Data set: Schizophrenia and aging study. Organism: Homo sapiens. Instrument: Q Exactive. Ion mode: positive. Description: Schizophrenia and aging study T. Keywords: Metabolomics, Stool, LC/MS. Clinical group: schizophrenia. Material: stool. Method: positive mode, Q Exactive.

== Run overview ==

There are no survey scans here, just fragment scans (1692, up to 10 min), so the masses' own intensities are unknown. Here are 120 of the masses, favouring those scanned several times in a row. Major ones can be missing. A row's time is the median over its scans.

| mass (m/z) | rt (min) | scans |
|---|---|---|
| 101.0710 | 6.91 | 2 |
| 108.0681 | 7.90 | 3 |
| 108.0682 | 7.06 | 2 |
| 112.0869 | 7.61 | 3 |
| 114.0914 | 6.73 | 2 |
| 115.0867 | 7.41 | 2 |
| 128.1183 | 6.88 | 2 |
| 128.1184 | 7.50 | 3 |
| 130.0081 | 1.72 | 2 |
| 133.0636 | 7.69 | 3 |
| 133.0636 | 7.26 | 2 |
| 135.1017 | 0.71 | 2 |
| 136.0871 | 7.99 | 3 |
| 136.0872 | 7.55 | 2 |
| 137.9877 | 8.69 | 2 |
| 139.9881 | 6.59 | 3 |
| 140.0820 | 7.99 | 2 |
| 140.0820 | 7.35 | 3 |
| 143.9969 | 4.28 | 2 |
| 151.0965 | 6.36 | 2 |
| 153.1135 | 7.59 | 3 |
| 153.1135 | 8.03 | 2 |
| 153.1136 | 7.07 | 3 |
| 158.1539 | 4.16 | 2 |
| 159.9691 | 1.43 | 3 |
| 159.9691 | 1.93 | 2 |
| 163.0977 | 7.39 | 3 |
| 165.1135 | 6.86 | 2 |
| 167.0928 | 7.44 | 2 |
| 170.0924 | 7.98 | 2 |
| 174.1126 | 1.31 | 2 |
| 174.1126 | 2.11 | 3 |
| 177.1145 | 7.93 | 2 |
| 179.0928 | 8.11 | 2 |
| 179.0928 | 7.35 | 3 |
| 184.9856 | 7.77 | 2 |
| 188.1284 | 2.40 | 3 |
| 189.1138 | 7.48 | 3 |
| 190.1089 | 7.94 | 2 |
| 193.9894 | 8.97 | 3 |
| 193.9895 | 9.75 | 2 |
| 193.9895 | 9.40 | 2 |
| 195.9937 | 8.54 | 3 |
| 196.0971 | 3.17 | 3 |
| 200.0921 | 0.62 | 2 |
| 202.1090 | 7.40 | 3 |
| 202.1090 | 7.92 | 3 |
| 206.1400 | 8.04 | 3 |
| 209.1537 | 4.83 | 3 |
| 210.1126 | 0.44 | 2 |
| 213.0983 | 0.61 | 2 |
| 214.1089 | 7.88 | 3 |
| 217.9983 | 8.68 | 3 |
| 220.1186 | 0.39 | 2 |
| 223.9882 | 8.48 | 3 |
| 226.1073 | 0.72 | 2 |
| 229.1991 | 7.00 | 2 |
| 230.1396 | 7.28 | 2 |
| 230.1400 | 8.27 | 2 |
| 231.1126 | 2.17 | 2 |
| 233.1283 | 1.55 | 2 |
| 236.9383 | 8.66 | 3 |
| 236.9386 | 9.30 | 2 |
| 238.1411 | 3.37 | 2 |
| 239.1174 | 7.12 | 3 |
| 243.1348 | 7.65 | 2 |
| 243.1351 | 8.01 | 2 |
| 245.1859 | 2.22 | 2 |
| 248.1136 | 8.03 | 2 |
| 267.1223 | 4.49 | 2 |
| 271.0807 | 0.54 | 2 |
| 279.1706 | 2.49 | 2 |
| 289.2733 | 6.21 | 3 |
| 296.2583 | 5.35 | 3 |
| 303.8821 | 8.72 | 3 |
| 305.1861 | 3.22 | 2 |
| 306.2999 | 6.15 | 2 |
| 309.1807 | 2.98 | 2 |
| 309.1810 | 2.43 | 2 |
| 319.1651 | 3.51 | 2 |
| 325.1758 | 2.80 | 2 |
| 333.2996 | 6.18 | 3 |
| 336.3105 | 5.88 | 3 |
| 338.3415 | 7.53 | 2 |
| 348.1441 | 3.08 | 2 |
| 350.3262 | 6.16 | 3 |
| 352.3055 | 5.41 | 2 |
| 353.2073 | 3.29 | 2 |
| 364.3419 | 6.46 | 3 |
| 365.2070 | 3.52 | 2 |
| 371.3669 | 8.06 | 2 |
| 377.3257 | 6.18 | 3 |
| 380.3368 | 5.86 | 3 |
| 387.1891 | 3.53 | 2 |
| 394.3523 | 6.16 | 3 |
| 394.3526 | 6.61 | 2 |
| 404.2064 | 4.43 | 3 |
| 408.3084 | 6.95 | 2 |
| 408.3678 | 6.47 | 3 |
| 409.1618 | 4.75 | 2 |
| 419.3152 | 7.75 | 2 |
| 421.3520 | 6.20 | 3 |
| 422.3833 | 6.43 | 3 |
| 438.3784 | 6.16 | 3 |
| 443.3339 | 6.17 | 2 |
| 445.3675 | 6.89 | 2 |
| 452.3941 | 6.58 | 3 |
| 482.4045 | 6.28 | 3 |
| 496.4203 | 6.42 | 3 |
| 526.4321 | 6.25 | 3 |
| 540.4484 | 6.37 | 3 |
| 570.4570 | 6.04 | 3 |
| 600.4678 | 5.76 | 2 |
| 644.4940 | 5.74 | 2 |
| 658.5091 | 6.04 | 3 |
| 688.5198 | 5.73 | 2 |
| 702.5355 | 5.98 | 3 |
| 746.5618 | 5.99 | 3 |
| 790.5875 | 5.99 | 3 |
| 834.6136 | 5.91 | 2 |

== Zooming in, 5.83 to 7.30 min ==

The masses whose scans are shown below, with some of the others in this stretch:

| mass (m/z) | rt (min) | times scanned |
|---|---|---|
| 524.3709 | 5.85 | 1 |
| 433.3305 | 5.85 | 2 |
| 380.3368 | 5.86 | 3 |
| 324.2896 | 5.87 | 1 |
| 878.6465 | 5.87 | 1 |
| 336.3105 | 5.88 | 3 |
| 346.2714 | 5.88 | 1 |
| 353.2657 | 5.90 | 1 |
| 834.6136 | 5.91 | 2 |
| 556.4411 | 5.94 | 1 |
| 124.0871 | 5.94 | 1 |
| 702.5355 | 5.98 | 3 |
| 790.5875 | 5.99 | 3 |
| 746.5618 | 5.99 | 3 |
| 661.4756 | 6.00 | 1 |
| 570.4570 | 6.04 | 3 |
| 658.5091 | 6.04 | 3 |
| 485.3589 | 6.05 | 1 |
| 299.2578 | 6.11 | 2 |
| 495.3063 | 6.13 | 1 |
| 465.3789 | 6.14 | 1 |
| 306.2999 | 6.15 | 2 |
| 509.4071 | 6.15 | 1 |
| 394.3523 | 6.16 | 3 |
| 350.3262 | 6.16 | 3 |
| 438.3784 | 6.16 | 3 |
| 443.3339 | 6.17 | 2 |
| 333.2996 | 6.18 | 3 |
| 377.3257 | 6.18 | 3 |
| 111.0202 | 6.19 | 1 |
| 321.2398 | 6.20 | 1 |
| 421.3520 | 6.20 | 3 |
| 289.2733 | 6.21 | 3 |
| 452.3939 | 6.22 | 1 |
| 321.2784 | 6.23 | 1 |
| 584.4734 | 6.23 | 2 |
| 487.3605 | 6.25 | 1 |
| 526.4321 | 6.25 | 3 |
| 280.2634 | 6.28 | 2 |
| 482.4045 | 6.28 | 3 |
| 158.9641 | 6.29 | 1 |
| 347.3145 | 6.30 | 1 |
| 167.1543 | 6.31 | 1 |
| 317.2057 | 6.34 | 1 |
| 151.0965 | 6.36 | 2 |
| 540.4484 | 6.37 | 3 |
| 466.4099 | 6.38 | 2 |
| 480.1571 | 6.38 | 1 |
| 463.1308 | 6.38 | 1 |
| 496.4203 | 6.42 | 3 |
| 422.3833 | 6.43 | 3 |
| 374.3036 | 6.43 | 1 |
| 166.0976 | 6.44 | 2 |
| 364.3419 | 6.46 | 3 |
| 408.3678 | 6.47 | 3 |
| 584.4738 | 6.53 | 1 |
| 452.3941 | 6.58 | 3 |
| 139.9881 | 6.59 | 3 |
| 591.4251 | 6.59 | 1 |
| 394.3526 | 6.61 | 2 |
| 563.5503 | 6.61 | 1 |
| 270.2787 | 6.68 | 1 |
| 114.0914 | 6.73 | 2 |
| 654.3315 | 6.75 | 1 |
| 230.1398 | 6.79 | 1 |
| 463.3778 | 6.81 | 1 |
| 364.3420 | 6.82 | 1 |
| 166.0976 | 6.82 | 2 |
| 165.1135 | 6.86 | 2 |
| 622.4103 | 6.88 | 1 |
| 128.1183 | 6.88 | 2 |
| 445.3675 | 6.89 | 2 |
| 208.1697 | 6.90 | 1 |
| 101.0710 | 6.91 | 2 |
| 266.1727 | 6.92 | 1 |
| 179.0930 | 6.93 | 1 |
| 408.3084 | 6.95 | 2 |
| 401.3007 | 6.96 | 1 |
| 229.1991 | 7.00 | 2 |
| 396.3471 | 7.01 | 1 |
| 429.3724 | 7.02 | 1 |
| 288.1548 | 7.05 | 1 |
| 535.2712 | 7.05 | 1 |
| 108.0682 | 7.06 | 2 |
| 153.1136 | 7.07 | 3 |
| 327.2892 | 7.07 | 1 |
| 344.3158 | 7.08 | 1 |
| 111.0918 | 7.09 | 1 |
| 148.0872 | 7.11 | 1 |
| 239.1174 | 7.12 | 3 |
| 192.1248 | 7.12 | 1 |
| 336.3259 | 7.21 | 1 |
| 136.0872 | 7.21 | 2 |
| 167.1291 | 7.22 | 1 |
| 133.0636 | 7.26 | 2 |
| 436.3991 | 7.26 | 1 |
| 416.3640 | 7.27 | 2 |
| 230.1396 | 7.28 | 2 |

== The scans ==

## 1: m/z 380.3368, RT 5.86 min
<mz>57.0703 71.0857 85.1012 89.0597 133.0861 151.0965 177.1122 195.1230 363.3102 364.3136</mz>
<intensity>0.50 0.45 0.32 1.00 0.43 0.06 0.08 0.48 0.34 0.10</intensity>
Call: [M+NH4]+ of C20H42O5; probably 3,6,9,12-Tetraoxatetracosan-1-ol, CCCCCCCCCCCCOCCOCCOCCOCCO or a near isomer. Class: Organooxygen compounds.
Peak assignments: 363.3102 C20H43O5+ | 195.1230 C8H19O5+ | 151.0965 C6H15O4+ | 85.1012 C6H13+ | 71.0857 C5H11+ | 57.0703 C4H9+

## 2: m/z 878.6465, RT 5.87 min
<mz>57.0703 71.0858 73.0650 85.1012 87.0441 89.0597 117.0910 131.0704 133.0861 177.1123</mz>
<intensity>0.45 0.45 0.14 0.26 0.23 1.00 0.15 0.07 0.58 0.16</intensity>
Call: Fragments with one fitting formula: 133.0861 C6H13O3+, 131.0704 C6H11O3+, 117.0910 C6H13O2+, 89.0597 C4H9O2+, 87.0441 C4H7O2+, 85.1012 C6H13+, 73.0650 C4H9O+, 71.0858 C5H11+, 57.0703 C4H9+.

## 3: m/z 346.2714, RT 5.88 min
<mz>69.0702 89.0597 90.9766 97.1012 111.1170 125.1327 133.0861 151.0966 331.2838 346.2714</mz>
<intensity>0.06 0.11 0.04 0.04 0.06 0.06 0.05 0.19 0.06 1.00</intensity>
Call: Best ion formula, uncertain: C20H37NNaO2+. This ion alone may not settle the call.
Peak assignments: 346.2714 precursor | 125.1327 C9H17+ | 111.1170 C8H15+ | 97.1012 C7H13+ | 69.0702 C5H9+

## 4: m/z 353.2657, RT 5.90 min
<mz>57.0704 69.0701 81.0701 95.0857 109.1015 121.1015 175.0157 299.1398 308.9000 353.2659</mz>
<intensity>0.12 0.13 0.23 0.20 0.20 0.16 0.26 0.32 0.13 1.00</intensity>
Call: Ion C19H38NaO4+, likely [M+Na]+ of C19H38O4; structure open. Class: Fatty Acyls. This ion alone may not settle the call.
Peak assignments: 353.2659 precursor | 121.1015 C9H13+ | 109.1015 C8H13+ | 95.0857 C7H11+ | 81.0701 C6H9+ | 69.0701 C5H9+ | 57.0704 C4H9+

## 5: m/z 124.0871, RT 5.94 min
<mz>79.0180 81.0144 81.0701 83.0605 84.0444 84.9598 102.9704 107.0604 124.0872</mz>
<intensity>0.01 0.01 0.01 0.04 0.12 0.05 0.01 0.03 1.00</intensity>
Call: Best ion formula, uncertain: C6H10N3+.

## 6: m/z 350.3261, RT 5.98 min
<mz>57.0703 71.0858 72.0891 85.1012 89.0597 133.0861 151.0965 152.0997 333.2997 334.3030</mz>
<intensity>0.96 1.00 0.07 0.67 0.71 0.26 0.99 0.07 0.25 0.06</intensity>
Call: [M+NH4]+ of C19H40O4; a weak lead is 2-[2-(2-tridecoxyethoxy)ethoxy]ethanol, CCCCCCCCCCCCCOCCOCCOCCO or something close to it. Class: Organooxygen compounds.
Peak assignments: 333.2997 C19H41O4+ | 151.0965 C6H15O4+ | 85.1012 C6H13+ | 71.0858 C5H11+ | 57.0703 C4H9+

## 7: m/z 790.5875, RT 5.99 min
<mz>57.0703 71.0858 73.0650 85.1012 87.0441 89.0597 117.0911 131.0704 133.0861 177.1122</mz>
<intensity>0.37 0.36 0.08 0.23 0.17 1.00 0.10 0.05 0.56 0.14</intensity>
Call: Ion C39H84NO14+, likely [M+NH4]+ of C39H80O14; structure open. Class: Organooxygen compounds.
Peak assignments: 177.1122 C8H17O4+ | 133.0861 C6H13O3+ | 131.0704 C6H11O3+ | 117.0911 C6H13O2+ | 89.0597 C4H9O2+ | 87.0441 C4H7O2+ | 85.1012 C6H13+ | 73.0650 C4H9O+ | 71.0858 C5H11+ | 57.0703 C4H9+
Possible structures for C39H80O14 [M+NH4]+ (probability): CCCCCCCCCCCCCOCCOCCOCCOCCOCCOCCOCCOCCOCCOCCOCCOCCOCCO, p=0.26 | CC(C)CCCCCCCCCCOCCOCCOCCOCCOCCOCCOCCOCCOCCOCCOCCOCCOCCO, p=0.05 | other, p=0.69

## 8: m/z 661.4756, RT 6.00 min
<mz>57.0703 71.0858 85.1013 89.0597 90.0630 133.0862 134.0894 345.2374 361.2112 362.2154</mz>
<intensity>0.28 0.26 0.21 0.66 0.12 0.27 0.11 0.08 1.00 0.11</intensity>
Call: Fragments with one fitting formula: 133.0862 C6H13O3+, 89.0597 C4H9O2+, 85.1013 C6H13+, 71.0858 C5H11+, 57.0703 C4H9+.

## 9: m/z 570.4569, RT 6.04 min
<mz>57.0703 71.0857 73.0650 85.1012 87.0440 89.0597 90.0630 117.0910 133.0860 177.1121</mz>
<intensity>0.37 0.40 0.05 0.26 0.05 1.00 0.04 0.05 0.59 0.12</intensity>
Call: [M+NH4]+ of C29H60O9; a weak lead is CCCCCCCCCCCCCOCCOCCOCCOCCOCCOCCOCCOCCO or something close to it.
Peak assignments: 177.1121 C8H17O4+ | 133.0860 C6H13O3+ | 117.0910 C6H13O2+ | 89.0597 C4H9O2+ | 87.0440 C4H7O2+ | 85.1012 C6H13+ | 73.0650 C4H9O+ | 71.0857 C5H11+ | 57.0703 C4H9+
Possible structures for C29H60O9 [M+NH4]+ (probability): CCCCCCCCCCCCCOCCOCCOCCOCCOCCOCCOCCOCCO, p=0.41 | CC(C)CCCCCCCCCCOCCOCCOCCOCCOCCOCCOCCOCCO, p=0.10 | other, p=0.49

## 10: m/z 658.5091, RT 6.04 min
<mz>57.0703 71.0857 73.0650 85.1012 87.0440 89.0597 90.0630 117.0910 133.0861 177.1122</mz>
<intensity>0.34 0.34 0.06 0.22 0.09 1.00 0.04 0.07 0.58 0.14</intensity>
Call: [M+NH4]+ of C33H68O11; a weak lead is C13-Alcohol-10-ethoxylate, CCCCCCCCCCCCCOCCOCCOCCOCCOCCOCCOCCOCCOCCOCCO or something close to it.
Peak assignments: 177.1122 C8H17O4+ | 133.0861 C6H13O3+ | 117.0910 C6H13O2+ | 89.0597 C4H9O2+ | 87.0440 C4H7O2+ | 85.1012 C6H13+ | 73.0650 C4H9O+ | 71.0857 C5H11+ | 57.0703 C4H9+
Possible structures for C33H68O11 [M+NH4]+ (probability): C13-Alcohol-10-ethoxylate, CCCCCCCCCCCCCOCCOCCOCCOCCOCCOCCOCCOCCOCCOCCO, p=0.38 | CC(C)CCCCCCCCCCOCCOCCOCCOCCOCCOCCOCCOCCOCCOCCO, p=0.04 | other, p=0.58

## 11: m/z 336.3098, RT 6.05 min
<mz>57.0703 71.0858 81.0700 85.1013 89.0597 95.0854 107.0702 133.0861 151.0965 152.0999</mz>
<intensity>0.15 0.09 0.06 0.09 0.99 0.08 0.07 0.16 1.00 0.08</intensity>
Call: [M+NH4]+ of C18H38O4; a weak lead is Triethylene Glycol Monododecyl Ether, CCCCCCCCCCCCOCCOCCOCCO or something close to it.
Peak assignments: 151.0965 C6H15O4+ | 107.0702 C4H11O3+ | 95.0854 C7H11+ | 85.1013 C6H13+ | 81.0700 C6H9+ | 71.0858 C5H11+ | 57.0703 C4H9+

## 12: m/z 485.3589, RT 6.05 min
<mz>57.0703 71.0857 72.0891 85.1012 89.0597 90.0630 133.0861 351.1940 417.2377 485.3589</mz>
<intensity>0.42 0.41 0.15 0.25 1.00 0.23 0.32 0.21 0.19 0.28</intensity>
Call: Fragments with one fitting formula: 133.0861 C6H13O3+, 89.0597 C4H9O2+, 85.1012 C6H13+, 71.0857 C5H11+, 57.0703 C4H9+. Formula candidates: C26H49N2O6+ 0.09.

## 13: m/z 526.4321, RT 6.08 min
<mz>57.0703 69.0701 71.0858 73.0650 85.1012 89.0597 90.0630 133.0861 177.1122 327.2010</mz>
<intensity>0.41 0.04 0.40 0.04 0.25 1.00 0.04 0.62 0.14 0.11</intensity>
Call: [M+NH4]+ of C27H56O8; a weak lead is CCCCCCCCCCCCCOCCOCCOCCOCCOCCOCCOCCO or something close to it. Class: Organooxygen compounds.
Peak assignments: 327.2010 C14H31O8+ | 85.1012 C6H13+ | 73.0650 C4H9O+ | 71.0858 C5H11+ | 69.0701 C5H9+ | 57.0703 C4H9+

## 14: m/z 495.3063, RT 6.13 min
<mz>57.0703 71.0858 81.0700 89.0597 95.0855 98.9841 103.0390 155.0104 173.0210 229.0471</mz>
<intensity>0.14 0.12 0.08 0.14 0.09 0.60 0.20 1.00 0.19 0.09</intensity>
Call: Ion C24H48O8P+, likely [M+H]+ of C24H47O8P; structure open.
Peak assignments: 229.0471 C6H14O7P+ | 173.0210 C3H10O6P+ | 155.0104 C3H8O5P+ | 103.0390 C4H7O3+ | 98.9841 H4O4P+ | 95.0855 C7H11+ | 89.0597 C4H9O2+ | 81.0700 C6H9+ | 71.0858 C5H11+ | 57.0703 C4H9+

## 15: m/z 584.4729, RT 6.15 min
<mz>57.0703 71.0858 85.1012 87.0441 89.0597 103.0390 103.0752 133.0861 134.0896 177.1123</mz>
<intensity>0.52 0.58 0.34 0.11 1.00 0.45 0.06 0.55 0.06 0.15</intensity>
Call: [M+NH4]+ of C30H62O9; a weak lead is CCCCCCCCCCCCCCOCCOCCOCCOCCOCCOCCOCCOCCO or something close to it. Class: Organooxygen compounds.
Peak assignments: 177.1123 C8H17O4+ | 133.0861 C6H13O3+ | 103.0752 C5H11O2+ | 103.0390 C4H7O3+ | 89.0597 C4H9O2+ | 87.0441 C4H7O2+ | 85.1012 C6H13+ | 71.0858 C5H11+ | 57.0703 C4H9+

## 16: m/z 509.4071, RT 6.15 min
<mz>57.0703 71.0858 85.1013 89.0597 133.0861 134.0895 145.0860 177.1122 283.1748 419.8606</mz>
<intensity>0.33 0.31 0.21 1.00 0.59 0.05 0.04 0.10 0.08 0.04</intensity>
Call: Fragments with one fitting formula: 133.0861 C6H13O3+, 89.0597 C4H9O2+, 85.1013 C6H13+, 71.0858 C5H11+, 57.0703 C4H9+.

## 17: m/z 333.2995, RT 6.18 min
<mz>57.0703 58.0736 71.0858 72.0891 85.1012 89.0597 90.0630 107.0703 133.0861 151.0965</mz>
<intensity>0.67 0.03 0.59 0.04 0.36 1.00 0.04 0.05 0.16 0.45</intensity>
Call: This mass peaks at the same time as that of scan 6, and together they fit one molecule, C19H40O4, as [M+NH4]+ there and [M+H]+ here. [M+H]+ of C19H40O4; a weak lead is 2-[2-(2-tridecoxyethoxy)ethoxy]ethanol, CCCCCCCCCCCCCOCCOCCOCCO or something close to it.
Peak assignments: 151.0965 C6H15O4+ | 107.0703 C4H11O3+ | 85.1012 C6H13+ | 71.0858 C5H11+ | 57.0703 C4H9+

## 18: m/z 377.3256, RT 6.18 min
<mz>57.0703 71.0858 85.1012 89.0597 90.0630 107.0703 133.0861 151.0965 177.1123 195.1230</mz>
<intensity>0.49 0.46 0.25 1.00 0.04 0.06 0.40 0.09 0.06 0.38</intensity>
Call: [M+H]+ of C21H44O5; a weak lead is 2-[2-[2-(2-tridecoxyethoxy)ethoxy]ethoxy]ethanol, CCCCCCCCCCCCCOCCOCCOCCOCCO or something close to it.
Peak assignments: 195.1230 C8H19O5+ | 151.0965 C6H15O4+ | 107.0703 C4H11O3+ | 85.1012 C6H13+ | 71.0858 C5H11+ | 57.0703 C4H9+

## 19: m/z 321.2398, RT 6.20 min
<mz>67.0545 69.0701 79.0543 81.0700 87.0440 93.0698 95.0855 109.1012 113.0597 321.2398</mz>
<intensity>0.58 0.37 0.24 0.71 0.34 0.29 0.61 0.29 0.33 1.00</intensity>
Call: Best ion formula, uncertain: C18H34NaO3+.
Peak assignments: 321.2398 precursor | 113.0597 C6H9O2+ | 109.1012 C8H13+ | 95.0855 C7H11+ | 93.0698 C7H9+ | 87.0440 C4H7O2+ | 81.0700 C6H9+ | 79.0543 C6H7+ | 69.0701 C5H9+ | 67.0545 C5H7+

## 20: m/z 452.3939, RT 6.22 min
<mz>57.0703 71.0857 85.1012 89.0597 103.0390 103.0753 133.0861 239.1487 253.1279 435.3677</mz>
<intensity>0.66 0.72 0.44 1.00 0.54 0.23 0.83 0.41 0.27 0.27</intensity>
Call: [M+NH4]+ of C24H50O6; a weak lead is CCCCCCCCCCCCCCOCCOCCOCCOCCOCCO or something close to it.
Peak assignments: 435.3677 C24H51O6+ | 239.1487 C10H23O6+ | 103.0753 C5H11O2+ | 103.0390 C4H7O3+ | 85.1012 C6H13+ | 71.0857 C5H11+ | 57.0703 C4H9+

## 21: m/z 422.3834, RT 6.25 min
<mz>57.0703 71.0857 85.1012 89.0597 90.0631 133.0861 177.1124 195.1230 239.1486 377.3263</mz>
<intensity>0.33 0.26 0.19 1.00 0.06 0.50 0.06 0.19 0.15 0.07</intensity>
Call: [M+NH4]+ of C23H48O5; a weak lead is 2-[2-[2-(2-pentadecoxyethoxy)ethoxy]ethoxy]ethanol, CCCCCCCCCCCCCCCOCCOCCOCCOCCO or something close to it.
Peak assignments: 377.3263 C21H45O5+ | 195.1230 C8H19O5+ | 85.1012 C6H13+ | 71.0857 C5H11+ | 57.0703 C4H9+

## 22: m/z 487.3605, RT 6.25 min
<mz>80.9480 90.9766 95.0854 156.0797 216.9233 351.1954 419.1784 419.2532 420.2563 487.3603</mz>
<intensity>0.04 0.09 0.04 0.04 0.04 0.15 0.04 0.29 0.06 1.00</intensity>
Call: The ion is C25H52NaO7+. This ion alone may not settle the call.

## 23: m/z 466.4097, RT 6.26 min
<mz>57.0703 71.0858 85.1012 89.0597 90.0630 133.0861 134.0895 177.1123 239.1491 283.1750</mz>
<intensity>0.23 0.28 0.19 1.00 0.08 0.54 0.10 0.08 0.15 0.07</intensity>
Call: [M+NH4]+ of C25H52O6; a weak lead is CCCCCCCCCCCCCCCOCCOCCOCCOCCOCCO or something close to it.
Peak assignments: 239.1491 C10H23O6+ | 85.1012 C6H13+ | 71.0858 C5H11+ | 57.0703 C4H9+

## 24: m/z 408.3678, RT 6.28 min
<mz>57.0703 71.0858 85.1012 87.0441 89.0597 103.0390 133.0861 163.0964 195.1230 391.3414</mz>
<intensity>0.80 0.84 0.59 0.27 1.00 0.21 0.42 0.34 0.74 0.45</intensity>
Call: [M+NH4]+ of C22H46O5; a weak lead is 2-[2-[2-(2-tetradecoxyethoxy)ethoxy]ethoxy]ethanol, CCCCCCCCCCCCCCOCCOCCOCCOCCO or something close to it.
Peak assignments: 391.3414 C22H47O5+ | 195.1230 C8H19O5+ | 163.0964 C7H15O4+ | 103.0390 C4H7O3+ | 87.0441 C4H7O2+ | 85.1012 C6H13+ | 71.0858 C5H11+ | 57.0703 C4H9+
Possible structures for C22H46O5 [M+NH4]+ (probability): 2-[2-[2-(2-tetradecoxyethoxy)ethoxy]ethoxy]ethanol, CCCCCCCCCCCCCCOCCOCCOCCOCCO, p=0.20 | other, p=0.80

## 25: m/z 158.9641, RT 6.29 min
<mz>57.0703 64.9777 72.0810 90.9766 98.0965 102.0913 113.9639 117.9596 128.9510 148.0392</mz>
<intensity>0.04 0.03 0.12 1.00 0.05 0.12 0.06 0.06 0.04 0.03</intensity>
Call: Likely salt cluster ion. This scan alone may not settle the call.

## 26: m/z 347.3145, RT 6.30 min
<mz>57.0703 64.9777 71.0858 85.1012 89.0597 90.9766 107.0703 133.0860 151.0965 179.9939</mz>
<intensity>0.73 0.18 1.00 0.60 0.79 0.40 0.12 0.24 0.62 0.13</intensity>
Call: [M+H]+ of C20H42O4; a weak lead is 2-[2-(2-tetradecoxyethoxy)ethoxy]ethanol, CCCCCCCCCCCCCCOCCOCCOCCO or something close to it.
Peak assignments: 151.0965 C6H15O4+ | 107.0703 C4H11O3+ | 85.1012 C6H13+ | 71.0858 C5H11+ | 57.0703 C4H9+

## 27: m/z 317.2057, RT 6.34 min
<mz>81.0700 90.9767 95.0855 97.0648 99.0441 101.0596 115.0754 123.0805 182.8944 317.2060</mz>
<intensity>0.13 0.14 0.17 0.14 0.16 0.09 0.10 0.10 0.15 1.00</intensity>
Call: Fragments with one fitting formula: 123.0805 C8H11O+, 115.0754 C6H11O2+, 101.0596 C5H9O2+, 99.0441 C5H7O2+, 97.0648 C6H9O+, 95.0855 C7H11+, 81.0700 C6H9+.

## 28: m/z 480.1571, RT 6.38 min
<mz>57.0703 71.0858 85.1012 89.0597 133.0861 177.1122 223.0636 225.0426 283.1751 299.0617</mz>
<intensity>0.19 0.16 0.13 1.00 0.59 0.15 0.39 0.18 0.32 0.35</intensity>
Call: Fragments with one fitting formula: 133.0861 C6H13O3+, 89.0597 C4H9O2+, 85.1012 C6H13+, 71.0858 C5H11+, 57.0703 C4H9+.

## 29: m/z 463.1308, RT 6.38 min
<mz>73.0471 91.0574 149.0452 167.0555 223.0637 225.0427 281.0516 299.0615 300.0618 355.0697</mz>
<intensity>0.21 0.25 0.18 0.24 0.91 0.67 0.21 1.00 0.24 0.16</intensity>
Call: No confident match or formula.

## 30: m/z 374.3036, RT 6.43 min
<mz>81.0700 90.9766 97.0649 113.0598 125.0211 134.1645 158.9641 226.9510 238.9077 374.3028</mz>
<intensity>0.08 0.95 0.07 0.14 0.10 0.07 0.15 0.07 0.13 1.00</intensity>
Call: Fragments with one fitting formula: 113.0598 C6H9O2+, 97.0649 C6H9O+, 81.0700 C6H9+.

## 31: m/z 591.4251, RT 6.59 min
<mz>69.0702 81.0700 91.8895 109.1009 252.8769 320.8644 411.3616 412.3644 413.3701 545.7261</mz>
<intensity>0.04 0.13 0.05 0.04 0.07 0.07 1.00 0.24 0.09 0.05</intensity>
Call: Ion C35H59O7+, likely [M+H]+ of C35H58O7; structure open. This scan alone may not settle the call.
Peak assignments: 411.3616 C29H47O+ | 109.1009 C8H13+ | 81.0700 C6H9+ | 69.0702 C5H9+
Possible structures for C35H58O7 [M+H]+ (probability): CCC(CCC(C)C1CCC2C3C(=O)C=C4CC(OC5OC(CO)C(O)C(O)C5O)CCC4(C)C3CCC12C)C(C)C, p=0.35 | other, p=0.65

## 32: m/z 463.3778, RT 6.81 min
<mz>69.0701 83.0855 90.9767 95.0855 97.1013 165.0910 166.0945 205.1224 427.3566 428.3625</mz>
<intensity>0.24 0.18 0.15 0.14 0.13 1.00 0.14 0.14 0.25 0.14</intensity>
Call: [M+H]+ of C29H50O4; a weak lead is Cc1c(C)c2c(c(C)c1O)CCC(C)(CCCC(C)CCCC(C)(O)CCCC(C)(C)O)O2 or something close to it. Class: Prenol lipids.
Peak assignments: 427.3566 C29H47O2+ | 205.1224 C13H17O2+ | 165.0910 C10H13O2+ | 97.1013 C7H13+ | 95.0855 C7H11+ | 83.0855 C6H11+ | 69.0701 C5H9+
Possible structures for C29H50O4 [M+H]+ (probability): Cc1c(C)c2c(c(C)c1O)CCC(C)(CCCC(C)CCCC(C)(O)CCCC(C)(C)O)O2, p=0.39 | Cc1c(C)c2c(c(C)c1O)CCC(C)(CCCC(C)CC(O)CC(C)CCCC(C)(C)O)O2, p=0.06 | other, p=0.55

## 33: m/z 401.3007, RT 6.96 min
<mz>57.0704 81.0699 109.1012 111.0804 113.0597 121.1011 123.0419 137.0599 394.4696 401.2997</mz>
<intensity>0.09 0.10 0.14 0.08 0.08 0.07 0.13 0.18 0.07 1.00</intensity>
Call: Fragments with one fitting formula: 137.0599 C8H9O2+, 121.1011 C9H13+, 113.0597 C6H9O2+, 111.0804 C7H11O+, 109.1012 C8H13+, 81.0699 C6H9+, 57.0704 C4H9+.

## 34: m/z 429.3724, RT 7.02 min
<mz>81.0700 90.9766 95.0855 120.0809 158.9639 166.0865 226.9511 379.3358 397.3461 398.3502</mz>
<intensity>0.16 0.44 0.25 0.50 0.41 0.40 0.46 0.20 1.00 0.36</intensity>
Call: Neutral losses: CH4O to 397.3461. Fragments with one fitting formula: 166.0865 C9H12NO2+, 120.0809 C8H10N+, 95.0855 C7H11+, 81.0700 C6H9+.

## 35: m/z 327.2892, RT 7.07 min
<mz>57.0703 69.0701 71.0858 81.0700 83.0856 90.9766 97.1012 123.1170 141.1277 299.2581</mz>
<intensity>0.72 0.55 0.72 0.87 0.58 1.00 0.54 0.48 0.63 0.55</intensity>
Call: The ion is C20H39O3+.
Peak assignments: 299.2581 C18H35O3+ | 141.1277 C9H17O+ | 123.1170 C9H15+ | 97.1012 C7H13+ | 83.0856 C6H11+ | 81.0700 C6H9+ | 71.0858 C5H11+ | 69.0701 C5H9+ | 57.0703 C4H9+

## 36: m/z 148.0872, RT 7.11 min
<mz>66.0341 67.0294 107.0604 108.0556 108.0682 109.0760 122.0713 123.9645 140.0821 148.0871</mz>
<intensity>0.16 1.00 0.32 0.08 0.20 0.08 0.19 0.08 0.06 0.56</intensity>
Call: The ion is C8H10N3+.
Peak assignments: 148.0871 precursor | 122.0713 C6H8N3+ | 109.0760 C6H9N2+ | 108.0682 C6H8N2+• | 108.0556 C5H6N3+ | 107.0604 C6H7N2+ | 67.0294 C3H3N2+ | 66.0341 C4H4N+

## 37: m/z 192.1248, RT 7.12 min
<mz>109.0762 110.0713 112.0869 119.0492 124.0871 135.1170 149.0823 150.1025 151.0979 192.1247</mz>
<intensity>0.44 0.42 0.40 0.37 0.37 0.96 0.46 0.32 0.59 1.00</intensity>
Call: Best ion formula, uncertain: C9H14N5+.
Peak assignments: 192.1247 precursor | 151.0979 C7H11N4+ | 150.1025 C8H12N3+ | 149.0823 C7H9N4+ | 124.0871 C6H10N3+ | 112.0869 C5H10N3+ | 110.0713 C5H8N3+ | 109.0762 C6H9N2+

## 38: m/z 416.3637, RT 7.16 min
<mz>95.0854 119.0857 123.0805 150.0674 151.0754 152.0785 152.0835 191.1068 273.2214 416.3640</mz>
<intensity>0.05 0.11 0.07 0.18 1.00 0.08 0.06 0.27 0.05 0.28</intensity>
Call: Fragments with one fitting formula: 151.0754 C9H11O2+, 123.0805 C8H11O+, 119.0857 C9H11+, 95.0854 C7H11+.

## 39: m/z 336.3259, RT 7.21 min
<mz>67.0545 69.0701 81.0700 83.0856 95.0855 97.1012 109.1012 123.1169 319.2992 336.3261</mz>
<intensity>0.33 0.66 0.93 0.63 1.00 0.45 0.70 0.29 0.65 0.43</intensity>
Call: A weak lead: FA 22:2 amide, C22H41NO, [M+H]+.
Peak assignments: 336.3261 precursor | 319.2992 C22H39O+ | 123.1169 C9H15+ | 109.1012 C8H13+ | 97.1012 C7H13+ | 95.0855 C7H11+ | 83.0856 C6H11+ | 81.0700 C6H9+ | 69.0701 C5H9+ | 67.0545 C5H7+

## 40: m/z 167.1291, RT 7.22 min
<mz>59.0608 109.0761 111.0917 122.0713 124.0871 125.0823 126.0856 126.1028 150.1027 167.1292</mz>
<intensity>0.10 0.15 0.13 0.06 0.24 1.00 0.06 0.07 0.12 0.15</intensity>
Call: The ion is C8H15N4+.
Peak assignments: 167.1292 precursor | 150.1027 C8H12N3+ | 126.1028 C6H12N3+ | 125.0823 C5H9N4+ | 124.0871 C6H10N3+ | 122.0713 C6H8N3+ | 111.0917 C6H11N2+ | 109.0761 C6H9N2+ | 59.0608 C2H7N2+

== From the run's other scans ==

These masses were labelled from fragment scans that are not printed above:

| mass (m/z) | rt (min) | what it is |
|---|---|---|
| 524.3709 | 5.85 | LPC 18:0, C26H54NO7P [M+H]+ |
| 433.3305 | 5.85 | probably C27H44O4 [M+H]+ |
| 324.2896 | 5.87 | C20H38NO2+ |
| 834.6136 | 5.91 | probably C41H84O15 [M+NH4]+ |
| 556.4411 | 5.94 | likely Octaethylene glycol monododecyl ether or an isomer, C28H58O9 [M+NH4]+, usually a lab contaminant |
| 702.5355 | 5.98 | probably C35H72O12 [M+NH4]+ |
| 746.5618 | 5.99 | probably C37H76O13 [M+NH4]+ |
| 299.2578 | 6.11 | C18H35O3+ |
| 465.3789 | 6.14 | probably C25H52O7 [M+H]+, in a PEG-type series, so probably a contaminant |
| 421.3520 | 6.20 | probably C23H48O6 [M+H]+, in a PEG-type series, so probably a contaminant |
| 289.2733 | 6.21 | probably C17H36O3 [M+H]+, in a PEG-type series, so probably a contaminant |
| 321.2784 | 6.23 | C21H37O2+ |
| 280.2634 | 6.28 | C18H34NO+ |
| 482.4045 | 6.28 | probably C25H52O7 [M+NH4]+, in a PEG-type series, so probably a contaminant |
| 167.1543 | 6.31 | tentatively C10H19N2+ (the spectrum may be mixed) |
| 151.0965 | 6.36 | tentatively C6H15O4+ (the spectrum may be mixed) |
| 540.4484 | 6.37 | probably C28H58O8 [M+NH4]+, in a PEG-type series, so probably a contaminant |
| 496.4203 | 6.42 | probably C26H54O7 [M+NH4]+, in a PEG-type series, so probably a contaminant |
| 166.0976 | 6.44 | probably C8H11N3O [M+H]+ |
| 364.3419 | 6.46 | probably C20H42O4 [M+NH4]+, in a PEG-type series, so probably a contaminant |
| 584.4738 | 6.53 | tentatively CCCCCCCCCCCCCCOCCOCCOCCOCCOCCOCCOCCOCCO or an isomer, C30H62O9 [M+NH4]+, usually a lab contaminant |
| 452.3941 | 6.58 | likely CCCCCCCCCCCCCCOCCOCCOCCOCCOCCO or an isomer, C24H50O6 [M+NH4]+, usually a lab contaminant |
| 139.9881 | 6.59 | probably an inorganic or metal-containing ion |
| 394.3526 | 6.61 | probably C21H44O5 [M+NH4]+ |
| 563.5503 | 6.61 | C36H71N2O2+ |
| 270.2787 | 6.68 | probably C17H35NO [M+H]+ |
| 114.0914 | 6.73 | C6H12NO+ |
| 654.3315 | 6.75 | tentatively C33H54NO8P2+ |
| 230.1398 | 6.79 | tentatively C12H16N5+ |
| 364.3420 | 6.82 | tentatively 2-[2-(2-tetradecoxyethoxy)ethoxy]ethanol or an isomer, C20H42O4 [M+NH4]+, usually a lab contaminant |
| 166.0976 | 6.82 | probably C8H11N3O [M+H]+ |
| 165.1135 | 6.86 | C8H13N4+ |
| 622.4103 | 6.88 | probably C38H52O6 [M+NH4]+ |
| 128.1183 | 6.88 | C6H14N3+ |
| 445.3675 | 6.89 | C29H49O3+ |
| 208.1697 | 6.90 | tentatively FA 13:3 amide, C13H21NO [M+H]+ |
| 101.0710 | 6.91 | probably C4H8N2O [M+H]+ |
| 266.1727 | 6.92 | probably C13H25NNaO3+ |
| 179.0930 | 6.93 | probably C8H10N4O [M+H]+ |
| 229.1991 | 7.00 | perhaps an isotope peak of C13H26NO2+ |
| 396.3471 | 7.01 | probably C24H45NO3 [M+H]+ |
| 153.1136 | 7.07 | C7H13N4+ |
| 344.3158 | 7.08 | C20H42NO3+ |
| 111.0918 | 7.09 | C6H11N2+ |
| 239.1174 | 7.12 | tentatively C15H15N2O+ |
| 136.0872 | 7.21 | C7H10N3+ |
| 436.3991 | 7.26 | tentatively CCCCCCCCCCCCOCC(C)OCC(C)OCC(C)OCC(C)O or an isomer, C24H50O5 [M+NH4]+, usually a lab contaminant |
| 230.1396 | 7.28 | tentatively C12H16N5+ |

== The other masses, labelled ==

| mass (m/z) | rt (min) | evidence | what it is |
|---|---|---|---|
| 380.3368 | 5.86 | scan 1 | likely 3,6,9,12-Tetraoxatetracosan-1-ol or an isomer, C20H42O5 [M+NH4]+, usually a lab contaminant |
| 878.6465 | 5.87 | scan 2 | unassigned |
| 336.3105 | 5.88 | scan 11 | tentatively Triethylene Glycol Monododecyl Ether or an isomer, C18H38O4 [M+NH4]+, usually a lab contaminant |
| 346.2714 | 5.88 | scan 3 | tentatively C20H37NNaO2+ |
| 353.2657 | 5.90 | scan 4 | probably C19H38O4 [M+Na]+ |
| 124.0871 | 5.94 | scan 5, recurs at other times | tentatively C6H10N3+ (perhaps background, or a peak's tail) |
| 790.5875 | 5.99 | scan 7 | probably C39H80O14 [M+NH4]+ |
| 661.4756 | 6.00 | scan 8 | unassigned |
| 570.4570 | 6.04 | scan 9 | tentatively CCCCCCCCCCCCCOCCOCCOCCOCCOCCOCCOCCOCCO or an isomer, C29H60O9 [M+NH4]+, usually a lab contaminant |
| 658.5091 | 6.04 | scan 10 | tentatively C13-Alcohol-10-ethoxylate or an isomer, C33H68O11 [M+NH4]+, usually a lab contaminant |
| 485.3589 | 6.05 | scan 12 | unassigned |
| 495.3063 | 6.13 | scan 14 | probably C24H47O8P [M+H]+ |
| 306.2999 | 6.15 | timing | probably [M+NH4]+ of the molecule that gives 289.2733 (C17H36O3), in a PEG-type series, so probably a contaminant |
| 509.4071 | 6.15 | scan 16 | unassigned |
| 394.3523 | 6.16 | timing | probably [M+NH4]+ of the molecule that gives 377.3257 (C21H44O5), usually a lab contaminant |
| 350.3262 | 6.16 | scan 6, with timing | probably [M+NH4]+ of the molecule that gives 333.2996 (tentatively 2-[2-(2-tridecoxyethoxy)ethoxy]ethanol or an isomer), usually a lab contaminant |
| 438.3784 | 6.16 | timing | probably [M+NH4]+ of the molecule that gives 421.3520 (C23H48O6), in a PEG-type series, so probably a contaminant |
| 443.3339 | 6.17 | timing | probably [M+Na]+ of the molecule that gives 421.3520 (C23H48O6), in a PEG-type series, so probably a contaminant |
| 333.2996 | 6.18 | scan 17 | tentatively 2-[2-(2-tridecoxyethoxy)ethoxy]ethanol or an isomer, C19H40O4 [M+H]+, usually a lab contaminant |
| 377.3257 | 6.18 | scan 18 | tentatively 2-[2-[2-(2-tridecoxyethoxy)ethoxy]ethoxy]ethanol or an isomer, C21H44O5 [M+H]+, usually a lab contaminant |
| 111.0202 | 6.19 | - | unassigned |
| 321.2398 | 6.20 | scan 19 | tentatively C18H34NaO3+ |
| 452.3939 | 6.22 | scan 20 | tentatively CCCCCCCCCCCCCCOCCOCCOCCOCCOCCO or an isomer, C24H50O6 [M+NH4]+, usually a lab contaminant |
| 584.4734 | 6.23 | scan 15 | tentatively CCCCCCCCCCCCCCOCCOCCOCCOCCOCCOCCOCCOCCO or an isomer, C30H62O9 [M+NH4]+, usually a lab contaminant |
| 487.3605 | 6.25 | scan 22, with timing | probably [M+Na]+ of the molecule that gives 482.4045 (C25H52O7), in a PEG-type series, so probably a contaminant |
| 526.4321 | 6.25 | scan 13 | tentatively CCCCCCCCCCCCCOCCOCCOCCOCCOCCOCCOCCO or an isomer, C27H56O8 [M+NH4]+, usually a lab contaminant |
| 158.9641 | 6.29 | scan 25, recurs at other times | probably a salt cluster ion (perhaps background, or a peak's tail) |
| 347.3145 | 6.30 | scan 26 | tentatively 2-[2-(2-tetradecoxyethoxy)ethoxy]ethanol or an isomer, C20H42O4 [M+H]+, usually a lab contaminant |
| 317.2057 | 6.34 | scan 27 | unassigned |
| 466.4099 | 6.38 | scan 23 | tentatively CCCCCCCCCCCCCCCOCCOCCOCCOCCOCCO or an isomer, C25H52O6 [M+NH4]+, usually a lab contaminant |
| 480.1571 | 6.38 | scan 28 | unassigned |
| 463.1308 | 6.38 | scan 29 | unassigned |
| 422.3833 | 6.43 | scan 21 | tentatively 2-[2-[2-(2-pentadecoxyethoxy)ethoxy]ethoxy]ethanol or an isomer, C23H48O5 [M+NH4]+, usually a lab contaminant |
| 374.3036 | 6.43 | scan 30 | unassigned |
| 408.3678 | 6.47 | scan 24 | tentatively 2-[2-[2-(2-tetradecoxyethoxy)ethoxy]ethoxy]ethanol or an isomer, C22H46O5 [M+NH4]+, usually a lab contaminant |
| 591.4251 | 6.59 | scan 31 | probably C35H58O7 [M+H]+ |
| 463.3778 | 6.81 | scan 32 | tentatively Cc1c(C)c2c(c(C)c1O)CCC(C)(CCCC(C)CCCC(C)(O)CCCC(C)(C)O)O2 or an isomer, C29H50O4 [M+H]+ |
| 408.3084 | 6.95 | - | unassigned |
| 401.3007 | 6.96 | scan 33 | unassigned |
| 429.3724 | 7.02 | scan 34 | unassigned |
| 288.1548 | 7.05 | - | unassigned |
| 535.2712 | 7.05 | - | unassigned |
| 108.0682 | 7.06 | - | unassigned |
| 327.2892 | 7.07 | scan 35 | C20H39O3+ |
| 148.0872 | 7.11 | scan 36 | C8H10N3+ |
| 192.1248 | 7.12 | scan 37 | tentatively C9H14N5+ |
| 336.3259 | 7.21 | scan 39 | tentatively FA 22:2 amide, C22H41NO [M+H]+, usually a lab contaminant |
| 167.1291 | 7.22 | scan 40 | C8H15N4+ |
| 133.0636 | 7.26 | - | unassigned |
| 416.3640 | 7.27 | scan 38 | unassigned |

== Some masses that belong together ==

- At 6.18 min, 2 masses probably come from one molecule, tentatively 2-[2-(2-tridecoxyethoxy)ethoxy]ethanol or an isomer (C19H40O4), usually a lab contaminant: 333.2996 [M+H]+ and 350.3262 [M+NH4]+.
- At 6.18 min, 2 masses probably come from one molecule, tentatively 2-[2-[2-(2-tridecoxyethoxy)ethoxy]ethoxy]ethanol or an isomer (C21H44O5), usually a lab contaminant: 377.3257 [M+H]+ and 394.3523 [M+NH4]+.
- At 6.20 min, 3 masses probably come from one molecule, C23H48O6, in a PEG-type series, so probably a contaminant: 421.3520 [M+H]+, 443.3339 [M+Na]+ and 438.3784 [M+NH4]+.
- At 6.21 min, 2 masses probably come from one molecule, C17H36O3, in a PEG-type series, so probably a contaminant: 289.2733 [M+H]+ and 306.2999 [M+NH4]+.
- At 6.28 min, 2 masses probably come from one molecule, C25H52O7, in a PEG-type series, so probably a contaminant: 482.4045 [M+NH4]+ and 487.3605 [M+Na]+.